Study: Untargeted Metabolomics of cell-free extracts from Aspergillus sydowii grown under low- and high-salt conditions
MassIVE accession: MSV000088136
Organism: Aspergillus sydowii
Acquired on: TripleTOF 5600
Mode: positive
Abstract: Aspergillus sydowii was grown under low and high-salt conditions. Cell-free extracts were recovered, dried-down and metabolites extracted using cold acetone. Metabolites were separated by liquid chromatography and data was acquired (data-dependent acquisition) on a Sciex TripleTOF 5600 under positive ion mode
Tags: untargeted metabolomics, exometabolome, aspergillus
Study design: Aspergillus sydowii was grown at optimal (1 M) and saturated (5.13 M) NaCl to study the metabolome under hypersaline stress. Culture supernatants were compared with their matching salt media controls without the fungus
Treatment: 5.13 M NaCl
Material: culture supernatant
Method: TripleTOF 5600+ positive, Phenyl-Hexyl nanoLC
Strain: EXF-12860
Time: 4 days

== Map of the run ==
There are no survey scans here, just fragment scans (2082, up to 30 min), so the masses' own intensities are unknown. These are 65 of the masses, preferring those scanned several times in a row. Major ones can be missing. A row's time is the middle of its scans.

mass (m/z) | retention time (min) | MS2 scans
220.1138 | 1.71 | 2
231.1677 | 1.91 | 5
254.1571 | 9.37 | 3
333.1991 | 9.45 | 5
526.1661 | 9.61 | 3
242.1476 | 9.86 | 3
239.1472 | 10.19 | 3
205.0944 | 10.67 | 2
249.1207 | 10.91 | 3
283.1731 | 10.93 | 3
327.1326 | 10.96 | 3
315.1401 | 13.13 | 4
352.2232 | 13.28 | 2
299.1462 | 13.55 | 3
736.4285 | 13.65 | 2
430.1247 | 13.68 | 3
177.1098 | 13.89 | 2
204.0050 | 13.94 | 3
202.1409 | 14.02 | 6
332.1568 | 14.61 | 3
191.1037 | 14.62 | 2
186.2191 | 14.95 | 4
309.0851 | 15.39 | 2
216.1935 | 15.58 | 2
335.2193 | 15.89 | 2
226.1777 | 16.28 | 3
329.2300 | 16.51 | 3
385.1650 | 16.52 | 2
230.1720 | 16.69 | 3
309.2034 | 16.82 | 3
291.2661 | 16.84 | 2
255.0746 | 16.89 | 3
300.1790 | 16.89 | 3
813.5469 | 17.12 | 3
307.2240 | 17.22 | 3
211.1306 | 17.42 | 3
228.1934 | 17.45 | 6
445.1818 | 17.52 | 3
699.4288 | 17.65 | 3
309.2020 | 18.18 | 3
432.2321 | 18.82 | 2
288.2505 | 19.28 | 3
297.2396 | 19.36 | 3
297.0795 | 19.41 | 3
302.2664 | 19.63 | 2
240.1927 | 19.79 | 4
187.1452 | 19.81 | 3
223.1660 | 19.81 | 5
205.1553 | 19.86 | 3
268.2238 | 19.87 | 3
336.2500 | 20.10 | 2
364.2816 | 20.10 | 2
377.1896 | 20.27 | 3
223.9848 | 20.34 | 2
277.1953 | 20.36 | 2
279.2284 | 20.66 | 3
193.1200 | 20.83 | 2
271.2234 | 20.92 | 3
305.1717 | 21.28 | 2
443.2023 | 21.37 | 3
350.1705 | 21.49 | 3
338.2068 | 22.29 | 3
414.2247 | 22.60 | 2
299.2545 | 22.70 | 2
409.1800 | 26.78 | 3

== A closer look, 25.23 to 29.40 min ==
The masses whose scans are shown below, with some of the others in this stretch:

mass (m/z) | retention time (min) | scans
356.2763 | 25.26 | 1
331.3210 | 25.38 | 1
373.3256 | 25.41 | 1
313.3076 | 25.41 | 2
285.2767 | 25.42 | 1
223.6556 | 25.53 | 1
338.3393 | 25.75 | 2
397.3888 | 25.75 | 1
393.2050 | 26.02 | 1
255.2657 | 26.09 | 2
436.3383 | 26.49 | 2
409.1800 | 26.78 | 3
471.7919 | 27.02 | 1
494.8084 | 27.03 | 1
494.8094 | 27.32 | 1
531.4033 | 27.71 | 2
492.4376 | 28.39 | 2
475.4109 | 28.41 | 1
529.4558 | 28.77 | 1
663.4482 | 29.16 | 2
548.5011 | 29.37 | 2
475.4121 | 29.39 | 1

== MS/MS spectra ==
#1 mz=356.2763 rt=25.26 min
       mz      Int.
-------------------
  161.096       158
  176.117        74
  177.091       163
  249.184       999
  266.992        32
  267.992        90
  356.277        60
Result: Ion formula probably C20H38NO4+. This scan alone may not settle the call. Some main peaks are unassigned, so the spectrum may be mixed.

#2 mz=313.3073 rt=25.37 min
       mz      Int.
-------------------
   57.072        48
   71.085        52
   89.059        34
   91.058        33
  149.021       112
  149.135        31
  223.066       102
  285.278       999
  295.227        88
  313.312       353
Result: Ion formula probably C20H41O2+. This scan alone may not settle the call.
Peak formulas, by exact mass: 313.312 C20H41O2+ precursor; 285.278 C18H37O2+ (loss of C2H4); 71.085 C5H11+
Possible structures for C20H40O2 [M+H]+ (probability): 14% ethyl stearate, CCCCCCCCCCCCCCCCCC(=O)OCC; 86% something else

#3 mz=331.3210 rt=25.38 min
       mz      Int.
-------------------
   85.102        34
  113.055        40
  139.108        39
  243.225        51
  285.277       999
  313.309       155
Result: Likely formula C20H42O3 ([M+H]+, ion C20H43O3+).
Peak formulas, by exact mass: 313.309 C20H41O2+ (loss of H2O); 285.277 C18H37O2+ (loss of C2H6O)

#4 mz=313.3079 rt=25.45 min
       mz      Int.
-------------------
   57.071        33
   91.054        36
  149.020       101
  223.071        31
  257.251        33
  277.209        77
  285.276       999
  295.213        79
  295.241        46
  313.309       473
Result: Ion formula probably C20H41O2+. This scan alone may not settle the call.

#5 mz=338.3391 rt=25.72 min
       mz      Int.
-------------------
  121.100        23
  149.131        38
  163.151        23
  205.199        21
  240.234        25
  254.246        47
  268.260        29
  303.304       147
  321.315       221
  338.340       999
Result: A weak lead: FA 22:1 amide, C22H43NO, [M+H]+.
Peak formulas, by exact mass: 338.340 C22H44NO+ precursor; 321.315 C22H41O+ (loss of NH3); 303.304 C22H39+ (loss of H2O + NH3); 254.246 C16H32NO+ (loss of C6H12); 149.131 C11H17+

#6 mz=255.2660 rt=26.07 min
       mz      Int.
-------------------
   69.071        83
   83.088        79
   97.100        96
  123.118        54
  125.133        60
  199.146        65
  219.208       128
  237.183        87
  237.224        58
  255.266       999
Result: Ion formula probably C17H35O+.

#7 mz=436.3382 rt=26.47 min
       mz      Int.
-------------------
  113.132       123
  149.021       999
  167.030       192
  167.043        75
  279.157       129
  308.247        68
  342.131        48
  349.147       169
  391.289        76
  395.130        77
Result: The ion is C26H46NO4+. This scan alone may not settle the call. Some main peaks are unassigned, so the spectrum may be mixed.

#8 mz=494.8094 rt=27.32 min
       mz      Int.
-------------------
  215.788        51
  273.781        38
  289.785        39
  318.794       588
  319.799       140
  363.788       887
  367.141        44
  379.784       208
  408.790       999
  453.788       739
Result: Reads as inorganic or metal-containing ion.

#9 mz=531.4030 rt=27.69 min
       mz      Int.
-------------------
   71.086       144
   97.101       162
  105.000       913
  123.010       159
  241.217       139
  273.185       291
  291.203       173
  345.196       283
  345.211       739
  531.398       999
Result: C30H58O5S, [M+H]+, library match (level 2). SMILES CCCCCCCCCCCCOC(=O)CCSCCC(=O)OCCCCCCC(O)CCCCC The spectrum does not place double bonds or branches. Belongs to Organic acids and derivatives > Carboxylic acids and derivatives.
Peak formulas, by exact mass: 345.211 C18H33O4S+; 273.185 C18H25O2+; 241.217 C15H29O2+; 123.010 C3H7O3S+; 105.000 C3H5O2S+; 97.101 C7H13+; 71.086 C5H11+

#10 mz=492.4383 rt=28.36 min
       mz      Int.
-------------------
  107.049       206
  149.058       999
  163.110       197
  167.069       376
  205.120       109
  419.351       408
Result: The ion is C31H58NO3+. This ion alone may not settle the call. Some main peaks are unassigned, so the spectrum may be mixed.

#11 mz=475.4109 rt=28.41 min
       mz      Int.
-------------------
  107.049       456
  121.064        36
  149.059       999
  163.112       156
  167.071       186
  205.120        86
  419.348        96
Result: [M+H]+ of C31H54O3; a weak lead is octadecyl 3-(3-tert-butyl-4-hydroxyphenyl)propanoate, CCCCCCCCCCCCCCCCCCOC(=O)CCc1ccc(O)c(C(C)(C)C)c1 or something close to it. Class: Fatty Acyls.
Peak formulas, by exact mass: 163.112 C11H15O+; 149.059 C9H9O2+; 107.049 C7H7O+
Possible structures for C31H54O3 [M+H]+ (probability): 43% octadecyl 3-(3-tert-butyl-4-hydroxyphenyl)propanoate, CCCCCCCCCCCCCCCCCCOC(=O)CCc1ccc(O)c(C(C)(C)C)c1; 4% tetradecyl 3-(3,5-ditert-butyl-4-hydroxyphenyl)propanoate, CCCCCCCCCCCCCCOC(=O)CCc1cc(C(C)(C)C)c(O)c(C(C)(C)C)c1; 53% something else

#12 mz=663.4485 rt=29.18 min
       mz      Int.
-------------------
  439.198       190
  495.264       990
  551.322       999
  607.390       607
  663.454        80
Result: Likely Tris(2,4-di-tert-butylphenyl)phosphate, CC(C)(C)c1ccc(OP(=O)(Oc2ccc(C(C)(C)C)cc2C(C)(C)C)Oc2ccc(C(C)(C)C)cc2C(C)(C)C)c(C(C)(C)C)c1 (C42H63O4P, [M+H]+).
Peak formulas, by exact mass: 663.454 C42H64O4P+ precursor; 607.390 C38H56O4P+ (loss of C4H8); 495.264 C30H40O4P+
Possible structures for C42H63O4P [M+H]+ (probability): 80% Tris(2,4-di-tert-butylphenyl)phosphate, CC(C)(C)c1ccc(OP(=O)(Oc2ccc(C(C)(C)C)cc2C(C)(C)C)Oc2ccc(C(C)(C)C)cc2C(C)(C)C)c(C(C)(C)C)c1; 4% tris(3,5-ditert-butylphenyl) phosphate, CC(C)(C)c1cc(OP(=O)(Oc2cc(C(C)(C)C)cc(C(C)(C)C)c2)Oc2cc(C(C)(C)C)cc(C(C)(C)C)c2)cc(C(C)(C)C)c1; 16% something else

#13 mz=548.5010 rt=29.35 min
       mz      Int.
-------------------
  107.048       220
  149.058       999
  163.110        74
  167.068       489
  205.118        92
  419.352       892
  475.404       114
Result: The ion is C35H66NO3+. This scan alone may not settle the call.

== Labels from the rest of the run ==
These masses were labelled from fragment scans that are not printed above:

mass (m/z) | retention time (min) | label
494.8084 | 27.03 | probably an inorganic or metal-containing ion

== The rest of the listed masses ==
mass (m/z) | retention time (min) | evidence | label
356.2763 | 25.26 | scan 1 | tentatively C20H38NO4+ (the spectrum may be mixed)
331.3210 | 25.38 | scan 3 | probably C20H42O3 [M+H]+
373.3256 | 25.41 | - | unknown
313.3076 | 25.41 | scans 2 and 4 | tentatively C20H41O2+
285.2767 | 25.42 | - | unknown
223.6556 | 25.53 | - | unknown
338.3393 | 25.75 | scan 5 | tentatively FA 22:1 amide, C22H43NO [M+H]+, usually a lab contaminant
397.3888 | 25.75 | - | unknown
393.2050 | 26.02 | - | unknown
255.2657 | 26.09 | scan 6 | tentatively C17H35O+
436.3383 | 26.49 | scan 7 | probably C26H46NO4+ (the spectrum may be mixed)
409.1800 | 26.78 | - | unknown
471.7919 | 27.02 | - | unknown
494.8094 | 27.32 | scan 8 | probably an inorganic or metal-containing ion
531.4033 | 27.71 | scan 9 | putatively CCCCCCCCCCCCOC(=O)CCSCCC(=O)OCCCCCCC(O)CCCCC or an isomer, C30H58O5S [M+H]+, usually a lab contaminant
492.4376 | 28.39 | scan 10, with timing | probably [M+NH4]+ of the molecule that gives 475.4109 (C31H54O3), usually a lab contaminant
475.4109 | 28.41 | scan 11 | tentatively octadecyl 3-(3-tert-butyl-4-hydroxyphenyl)propanoate or an isomer, C31H54O3 [M+H]+, usually a lab contaminant
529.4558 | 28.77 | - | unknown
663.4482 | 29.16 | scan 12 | likely Tris(2,4-di-tert-butylphenyl)phosphate, C42H63O4P [M+H]+, usually a lab contaminant
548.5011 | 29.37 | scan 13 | probably C35H66NO3+
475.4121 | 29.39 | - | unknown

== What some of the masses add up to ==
- At 28.41 min, 2 masses probably come from one molecule, tentatively octadecyl 3-(3-tert-butyl-4-hydroxyphenyl)propanoate or an isomer (C31H54O3), usually a lab contaminant: 475.4109 [M+H]+ and 492.4376 [M+NH4]+.